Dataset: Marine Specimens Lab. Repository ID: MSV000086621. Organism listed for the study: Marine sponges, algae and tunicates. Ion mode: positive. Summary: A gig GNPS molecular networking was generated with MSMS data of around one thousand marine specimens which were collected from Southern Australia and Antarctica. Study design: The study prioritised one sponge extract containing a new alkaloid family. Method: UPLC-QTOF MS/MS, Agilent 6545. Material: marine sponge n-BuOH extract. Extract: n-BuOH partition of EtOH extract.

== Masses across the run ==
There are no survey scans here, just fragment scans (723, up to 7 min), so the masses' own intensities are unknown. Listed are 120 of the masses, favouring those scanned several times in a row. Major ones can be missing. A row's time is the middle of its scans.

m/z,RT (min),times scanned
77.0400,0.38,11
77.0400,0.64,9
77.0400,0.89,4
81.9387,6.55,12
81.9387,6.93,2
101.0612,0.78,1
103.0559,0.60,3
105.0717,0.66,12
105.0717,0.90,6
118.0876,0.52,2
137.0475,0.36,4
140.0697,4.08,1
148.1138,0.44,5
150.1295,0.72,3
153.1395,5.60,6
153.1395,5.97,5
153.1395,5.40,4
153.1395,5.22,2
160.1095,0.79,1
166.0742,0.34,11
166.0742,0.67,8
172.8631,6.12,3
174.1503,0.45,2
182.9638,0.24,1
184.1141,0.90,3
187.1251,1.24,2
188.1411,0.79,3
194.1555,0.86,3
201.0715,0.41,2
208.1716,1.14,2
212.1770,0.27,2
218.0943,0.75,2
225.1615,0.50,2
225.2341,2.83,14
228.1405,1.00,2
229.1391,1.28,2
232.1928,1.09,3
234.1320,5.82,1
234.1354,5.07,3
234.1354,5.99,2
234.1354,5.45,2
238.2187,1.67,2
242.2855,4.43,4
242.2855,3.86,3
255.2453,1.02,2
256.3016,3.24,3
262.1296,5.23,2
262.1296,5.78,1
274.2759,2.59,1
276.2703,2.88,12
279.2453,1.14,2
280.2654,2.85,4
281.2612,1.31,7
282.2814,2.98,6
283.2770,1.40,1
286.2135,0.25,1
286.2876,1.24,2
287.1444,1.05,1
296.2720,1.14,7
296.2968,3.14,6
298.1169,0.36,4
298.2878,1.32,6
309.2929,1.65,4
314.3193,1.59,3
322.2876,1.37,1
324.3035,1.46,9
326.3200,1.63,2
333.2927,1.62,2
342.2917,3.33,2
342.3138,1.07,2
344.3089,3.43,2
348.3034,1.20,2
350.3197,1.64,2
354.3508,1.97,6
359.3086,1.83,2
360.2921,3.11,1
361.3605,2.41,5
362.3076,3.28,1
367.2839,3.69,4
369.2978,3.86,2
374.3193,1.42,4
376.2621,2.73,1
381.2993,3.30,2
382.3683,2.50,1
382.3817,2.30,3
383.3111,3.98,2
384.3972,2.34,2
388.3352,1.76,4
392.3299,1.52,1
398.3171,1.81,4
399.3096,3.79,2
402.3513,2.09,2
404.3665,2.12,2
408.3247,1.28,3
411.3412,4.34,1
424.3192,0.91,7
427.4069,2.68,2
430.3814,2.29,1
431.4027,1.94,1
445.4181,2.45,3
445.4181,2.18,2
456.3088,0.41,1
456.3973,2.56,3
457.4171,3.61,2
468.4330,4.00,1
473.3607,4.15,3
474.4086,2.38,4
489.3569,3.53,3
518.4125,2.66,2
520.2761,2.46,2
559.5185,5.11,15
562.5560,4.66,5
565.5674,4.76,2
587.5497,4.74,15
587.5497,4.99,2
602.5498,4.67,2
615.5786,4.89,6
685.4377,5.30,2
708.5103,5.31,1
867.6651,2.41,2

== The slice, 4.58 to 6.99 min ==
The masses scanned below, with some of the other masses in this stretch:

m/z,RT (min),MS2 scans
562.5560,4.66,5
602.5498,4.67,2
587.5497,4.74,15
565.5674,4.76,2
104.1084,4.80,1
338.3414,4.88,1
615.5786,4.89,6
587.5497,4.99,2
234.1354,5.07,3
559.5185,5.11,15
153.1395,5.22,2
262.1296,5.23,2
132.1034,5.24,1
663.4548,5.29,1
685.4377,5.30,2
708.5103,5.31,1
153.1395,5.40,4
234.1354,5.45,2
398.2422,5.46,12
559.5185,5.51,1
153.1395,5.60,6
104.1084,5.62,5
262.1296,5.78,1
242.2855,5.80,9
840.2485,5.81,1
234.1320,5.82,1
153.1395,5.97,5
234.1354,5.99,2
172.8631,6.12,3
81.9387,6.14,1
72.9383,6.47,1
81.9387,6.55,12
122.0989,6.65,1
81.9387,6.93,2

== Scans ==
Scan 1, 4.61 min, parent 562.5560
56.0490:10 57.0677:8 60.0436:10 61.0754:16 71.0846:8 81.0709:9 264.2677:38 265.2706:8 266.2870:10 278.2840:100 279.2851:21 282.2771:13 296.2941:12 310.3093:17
Lipid: Cer 37:1;O2 (C37H73NO3, [M+H-H2O]+).
Annotated peaks: 56.0490 C3H6N+ | 60.0436 C2H6NO+ | 71.0846 C5H11+ | 81.0709 C6H9+ | 264.2677 C18H34N+ | 278.2840 C19H36N+ | 282.2771 C18H36NO+ | 296.2941 C19H38NO+ | 310.3093 C20H40NO+

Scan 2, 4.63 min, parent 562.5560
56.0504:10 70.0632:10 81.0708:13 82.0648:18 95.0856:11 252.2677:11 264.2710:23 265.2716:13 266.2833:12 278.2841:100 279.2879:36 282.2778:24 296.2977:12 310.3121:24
Ion C37H72NO2+, likely [M+H-H2O]+ of C37H73NO3; structure open. Likely class: Sphingolipids.
Annotated peaks: 56.0504 C3H6N+ | 81.0708 C6H9+ | 82.0648 C5H8N+ | 95.0856 C7H11+ | 252.2677 C17H34N+ | 266.2833 C18H36N+ | 278.2841 C19H36N+ | 282.2778 C18H36NO+ | 310.3121 C20H40NO+

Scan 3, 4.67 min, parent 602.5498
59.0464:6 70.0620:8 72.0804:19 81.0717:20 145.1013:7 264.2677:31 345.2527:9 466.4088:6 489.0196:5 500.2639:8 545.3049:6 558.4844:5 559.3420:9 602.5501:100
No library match. Formula: undetermined. Low-mass fragments fit 145.1013 C11H13+, 72.0804 C4H10N+.

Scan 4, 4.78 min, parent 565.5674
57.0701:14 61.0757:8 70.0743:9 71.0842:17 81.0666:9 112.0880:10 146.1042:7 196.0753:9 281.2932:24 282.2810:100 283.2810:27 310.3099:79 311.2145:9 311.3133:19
[M+H]+ of C36H72N2O2; probably N-[2-(hexadecanoylamino)ethyl]octadecanamide, CCCCCCCCCCCCCCCCCC(=O)NCCNC(=O)CCCCCCCCCCCCCCC or a near isomer. Likely class: Fatty Acyls. A better scan would help confirm this.
Annotated peaks: 57.0701 C4H9+ | 61.0757 C2H9N2+ | 71.0842 C5H11+ | 281.2932 C18H37N2+ | 282.2810 C18H36NO+ | 310.3099 C20H40NO+

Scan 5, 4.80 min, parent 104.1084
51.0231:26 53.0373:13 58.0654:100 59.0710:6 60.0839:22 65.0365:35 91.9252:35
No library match. Formula: undetermined. Low-mass fragments fit 58.0654 C3H8N+.

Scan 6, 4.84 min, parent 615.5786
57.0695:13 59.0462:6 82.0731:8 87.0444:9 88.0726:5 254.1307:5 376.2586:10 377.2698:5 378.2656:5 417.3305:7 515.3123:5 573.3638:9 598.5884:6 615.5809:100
Best ion formula, uncertain: C38H76N2NaO2+. This ion alone may not settle the call.

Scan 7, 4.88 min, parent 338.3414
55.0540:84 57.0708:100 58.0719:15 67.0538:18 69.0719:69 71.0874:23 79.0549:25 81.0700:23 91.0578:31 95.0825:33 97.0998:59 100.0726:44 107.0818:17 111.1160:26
Ion formula C22H44NO+; adduct and structure open. Likely class: Fatty Acyls. A better scan would help confirm this.
Annotated peaks: 55.0540 C4H7+ | 57.0708 C4H9+ | 67.0538 C5H7+ | 79.0549 C6H7+ | 81.0700 C6H9+ | 97.0998 C7H13+ | 111.1160 C8H15+

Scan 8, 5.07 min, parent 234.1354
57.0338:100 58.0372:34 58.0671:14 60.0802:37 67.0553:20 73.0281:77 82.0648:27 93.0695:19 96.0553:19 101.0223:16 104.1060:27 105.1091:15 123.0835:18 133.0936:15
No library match. Formula: undetermined. Low-mass fragments fit 104.1060 C5H14NO+, 73.0281 C3H5O2+, 67.0553 C5H7+, 60.0802 C3H10N+, 57.0338 C3H5O+.

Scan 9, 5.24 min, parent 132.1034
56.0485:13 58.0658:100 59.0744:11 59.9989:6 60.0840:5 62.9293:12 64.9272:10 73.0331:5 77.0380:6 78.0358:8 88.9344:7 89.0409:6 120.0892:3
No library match. Formula: undetermined. Low-mass fragments fit 58.0658 C3H8N+.

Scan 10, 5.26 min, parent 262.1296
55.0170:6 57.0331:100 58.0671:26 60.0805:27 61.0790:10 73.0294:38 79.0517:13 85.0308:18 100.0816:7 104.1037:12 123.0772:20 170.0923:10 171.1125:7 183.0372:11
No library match. Formula: undetermined. Low-mass fragments fit 73.0294 C3H5O2+, 60.0805 C3H10N+, 57.0331 C3H5O+, 55.0170 C3H3O+.

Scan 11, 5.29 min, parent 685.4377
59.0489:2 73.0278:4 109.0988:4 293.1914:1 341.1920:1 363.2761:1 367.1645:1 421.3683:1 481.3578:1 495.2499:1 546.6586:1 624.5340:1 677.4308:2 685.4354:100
Ion formula C42H63NaO4P+; adduct and structure open. This ion alone may not settle the call.

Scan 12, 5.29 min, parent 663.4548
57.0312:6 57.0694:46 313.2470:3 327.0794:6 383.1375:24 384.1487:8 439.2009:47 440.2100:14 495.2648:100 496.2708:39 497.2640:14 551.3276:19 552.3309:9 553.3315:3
[M+H]+ of C42H63O4P, probably Tris(2,4-di-tert-butylphenyl)phosphate, CC(C)(C)c1ccc(OP(=O)(Oc2ccc(C(C)(C)C)cc2C(C)(C)C)Oc2ccc(C(C)(C)C)cc2C(C)(C)C)c(C(C)(C)C)c1. Likely class: Organic phosphoric acids and derivatives.
Candidates for C42H63O4P [M+H]+, with the chance of each: Tris(2,4-di-tert-butylphenyl)phosphate, CC(C)(C)c1ccc(OP(=O)(Oc2ccc(C(C)(C)C)cc2C(C)(C)C)Oc2ccc(C(C)(C)C)cc2C(C)(C)C)c(C(C)(C)C)c1 (0.81) | not listed (0.19)
Annotated peaks: 57.0694 C4H9+ from *C(C)(C)C | 383.1375 C22H24O4P+ | 439.2009 C26H32O4P+ | 495.2648 C30H40O4P+ | 551.3276 C34H48O4P+

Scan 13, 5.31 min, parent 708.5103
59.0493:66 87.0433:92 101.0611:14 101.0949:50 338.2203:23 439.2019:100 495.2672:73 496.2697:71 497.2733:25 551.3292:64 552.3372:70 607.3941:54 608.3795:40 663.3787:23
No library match. Formula: undetermined. Low-mass fragments fit 101.0611 C5H9O2+, 87.0433 C4H7O2+, 59.0493 C3H7O+.

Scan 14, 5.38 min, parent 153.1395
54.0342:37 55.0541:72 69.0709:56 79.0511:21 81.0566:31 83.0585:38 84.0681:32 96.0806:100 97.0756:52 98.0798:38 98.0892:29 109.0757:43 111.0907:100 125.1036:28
C9H16N2, [M+H]+: 1,8-Diazabicyclo[5.4.0]undec-7-ene or an isomer (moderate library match). C1CCC2=NCCCN2CC1. Class: Azepanes.
Annotated peaks: 54.0342 C3H4N+ (loss of C6H13N) | 55.0541 C4H7+ (loss of C5H10N2) | 69.0709 C5H9+ (loss of C4H8N2) | 96.0806 C6H10N+ (loss of C3H7N) | 97.0756 C5H9N2+ (loss of C4H8) | 109.0757 C6H9N2+ (loss of C3H8) | 111.0907 C6H11N2+ (loss of C3H6)

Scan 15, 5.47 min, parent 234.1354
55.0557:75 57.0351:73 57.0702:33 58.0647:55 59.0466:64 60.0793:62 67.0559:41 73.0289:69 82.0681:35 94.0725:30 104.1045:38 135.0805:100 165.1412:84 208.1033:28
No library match. Formula: undetermined. Low-mass fragments fit 73.0289 C3H5O2+, 60.0793 C3H10N+, 58.0647 C3H8N+, 57.0702 C4H9+, 55.0557 C4H7+.

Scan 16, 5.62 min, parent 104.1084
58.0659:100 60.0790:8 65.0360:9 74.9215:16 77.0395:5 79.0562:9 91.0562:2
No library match. Formula: undetermined. Mass differences fit C2H6O to 58.0659. Low-mass fragments fit 58.0659 C3H8N+.

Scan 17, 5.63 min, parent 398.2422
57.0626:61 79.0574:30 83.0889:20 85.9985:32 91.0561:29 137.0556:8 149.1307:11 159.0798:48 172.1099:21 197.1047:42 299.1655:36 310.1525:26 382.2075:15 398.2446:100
Best ion formula, uncertain: C23H32N3O3+. A better scan would help confirm this.
Annotated peaks: 159.0798 C11H11O+ | 299.1655 C19H23O3+ (loss of C4H9N3) | 310.1525 C18H20N3O2+ (loss of C5H12O) | 398.2446 precursor

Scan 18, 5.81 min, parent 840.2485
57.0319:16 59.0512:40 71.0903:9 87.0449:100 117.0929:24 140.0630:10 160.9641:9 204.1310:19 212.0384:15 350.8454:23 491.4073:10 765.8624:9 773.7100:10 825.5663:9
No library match. Formula: undetermined. Low-mass fragments fit 87.0449 C4H7O2+.

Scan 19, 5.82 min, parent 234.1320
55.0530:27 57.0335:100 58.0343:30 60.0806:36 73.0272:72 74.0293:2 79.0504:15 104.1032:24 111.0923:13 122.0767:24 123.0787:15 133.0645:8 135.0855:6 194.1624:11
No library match. Candidate ion formulas, none certain: C10H20NO5+, score 0.58. The first would be C10H19NO5 as [M+H]+. If C10H20NO5+: assigned product ions: 133.0645 C9H9O+, 73.0272 C3H5O2+, 60.0806 C3H10N+, 57.0335 C3H5O+, 55.0530 C4H7+.

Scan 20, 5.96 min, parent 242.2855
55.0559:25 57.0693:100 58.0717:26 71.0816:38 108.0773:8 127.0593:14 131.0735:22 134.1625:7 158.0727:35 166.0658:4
Ion formula C16H36N+; adduct and structure open. A better scan would help confirm this. Some main peaks are unassigned, so the spectrum may be mixed.

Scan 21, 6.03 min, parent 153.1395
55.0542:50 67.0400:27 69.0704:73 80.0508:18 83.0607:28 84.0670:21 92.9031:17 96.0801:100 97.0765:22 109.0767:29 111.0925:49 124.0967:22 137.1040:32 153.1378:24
Tentative: 1,8-Diazabicyclo[5.4.0]undec-7-ene (C9H16N2, [M+H]+), C1CCC2=NCCCN2CC1, or a close isomer. (Azepanes).
Annotated peaks: 55.0542 C4H7+ (loss of C5H10N2) | 69.0704 C5H9+ (loss of C4H8N2) | 80.0508 C5H6N+ (loss of C4H11N) | 83.0607 C4H7N2+ (loss of C5H10) | 96.0801 C6H10N+ (loss of C3H7N) | 97.0765 C5H9N2+ (loss of C4H8) | 109.0767 C6H9N2+ (loss of C3H8) | 111.0925 C6H11N2+ (loss of C3H6) | 153.1378 precursor

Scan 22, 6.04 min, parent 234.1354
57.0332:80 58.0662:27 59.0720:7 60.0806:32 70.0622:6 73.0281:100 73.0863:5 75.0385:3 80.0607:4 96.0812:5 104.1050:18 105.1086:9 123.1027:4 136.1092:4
Ion formula C10H20NO5+; adduct and structure open.
Candidates, with the chance of each: C[N+](C)(C)CCOC(=O)C(O)CCC(=O)O as [M]+ (in silico) (0.09) | Hydroxypropionylcarnitine, C[N+](C)(C)CC(CC(=O)[O-])OC(=O)CCO as [M+H]+ (0.06) | not listed (0.85)
Annotated peaks: 57.0332 C3H5O+ | 58.0662 C3H8N+ | 60.0806 C3H10N+ | 73.0281 C3H5O2+ | 96.0812 C6H10N+

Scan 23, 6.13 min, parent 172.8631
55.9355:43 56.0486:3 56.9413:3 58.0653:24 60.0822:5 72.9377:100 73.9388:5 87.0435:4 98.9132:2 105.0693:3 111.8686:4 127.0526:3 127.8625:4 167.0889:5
Likely inorganic or metal-containing ion.

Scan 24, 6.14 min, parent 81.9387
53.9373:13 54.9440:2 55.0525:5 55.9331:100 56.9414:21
Likely inorganic or metal-containing ion.

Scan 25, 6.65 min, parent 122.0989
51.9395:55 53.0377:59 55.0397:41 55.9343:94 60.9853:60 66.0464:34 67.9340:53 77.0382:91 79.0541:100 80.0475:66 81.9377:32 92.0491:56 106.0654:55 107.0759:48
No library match. Formula: undetermined.

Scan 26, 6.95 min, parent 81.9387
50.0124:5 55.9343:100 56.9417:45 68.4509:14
Likely inorganic or metal-containing ion.

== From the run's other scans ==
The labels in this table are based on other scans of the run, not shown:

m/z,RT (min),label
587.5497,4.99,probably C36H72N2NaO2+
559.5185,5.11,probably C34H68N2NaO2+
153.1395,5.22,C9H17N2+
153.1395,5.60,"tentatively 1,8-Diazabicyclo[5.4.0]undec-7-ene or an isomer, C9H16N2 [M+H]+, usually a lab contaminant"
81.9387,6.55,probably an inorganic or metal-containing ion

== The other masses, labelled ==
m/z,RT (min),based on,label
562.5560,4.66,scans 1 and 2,"Cer 37:1;O2, C37H73NO3 [M+H-H2O]+"
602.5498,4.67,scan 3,not assigned
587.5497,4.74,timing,"probably [M+Na]+ of the molecule that gives 565.5674 (likely N-[2-(hexadecanoylamino)ethyl]octadecanamide or an isomer), usually a lab contaminant"
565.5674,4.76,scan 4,"likely N-[2-(hexadecanoylamino)ethyl]octadecanamide or an isomer, C36H72N2O2 [M+H]+, usually a lab contaminant"
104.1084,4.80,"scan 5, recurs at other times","not assigned (perhaps background, or a peak's tail)"
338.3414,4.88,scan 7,probably C22H44NO+
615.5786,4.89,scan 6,tentatively C38H76N2NaO2+
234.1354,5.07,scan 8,not assigned
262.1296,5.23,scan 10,not assigned
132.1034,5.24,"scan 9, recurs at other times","not assigned (perhaps background, or a peak's tail)"
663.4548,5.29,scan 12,"likely Tris(2,4-di-tert-butylphenyl)phosphate, C42H63O4P [M+H]+, usually a lab contaminant"
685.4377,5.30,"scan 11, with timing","probably [M+Na]+ of the molecule that gives 663.4548 (likely Tris(2,4-di-tert-butylphenyl)phosphate), usually a lab contaminant"
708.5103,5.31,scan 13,not assigned
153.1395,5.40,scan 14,"tentatively 1,8-Diazabicyclo[5.4.0]undec-7-ene or an isomer, C9H16N2 [M+H]+, usually a lab contaminant"
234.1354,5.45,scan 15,not assigned
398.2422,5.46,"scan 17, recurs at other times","tentatively C23H32N3O3+ (perhaps background, or a peak's tail)"
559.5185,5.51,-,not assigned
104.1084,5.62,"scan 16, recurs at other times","not assigned (perhaps background, or a peak's tail)"
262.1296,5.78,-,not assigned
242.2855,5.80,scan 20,probably C16H36N+ (the spectrum may be mixed)
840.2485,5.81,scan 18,not assigned
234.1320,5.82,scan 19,not assigned
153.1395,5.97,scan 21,"tentatively 1,8-Diazabicyclo[5.4.0]undec-7-ene or an isomer, C9H16N2 [M+H]+, usually a lab contaminant"
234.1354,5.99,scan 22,C10H20NO5+
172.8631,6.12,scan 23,probably an inorganic or metal-containing ion
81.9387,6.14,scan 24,probably an inorganic or metal-containing ion
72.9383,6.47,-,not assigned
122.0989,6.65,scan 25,not assigned
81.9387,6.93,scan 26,probably an inorganic or metal-containing ion

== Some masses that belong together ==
- At 4.76 min, 2 masses probably come from one molecule, likely N-[2-(hexadecanoylamino)ethyl]octadecanamide or an isomer (C36H72N2O2), usually a lab contaminant: 565.5674 [M+H]+ and 587.5497 [M+Na]+.
- At 5.29 min, 2 masses probably come from one molecule, likely Tris(2,4-di-tert-butylphenyl)phosphate (C42H63O4P), usually a lab contaminant: 663.4548 [M+H]+ and 685.4377 [M+Na]+.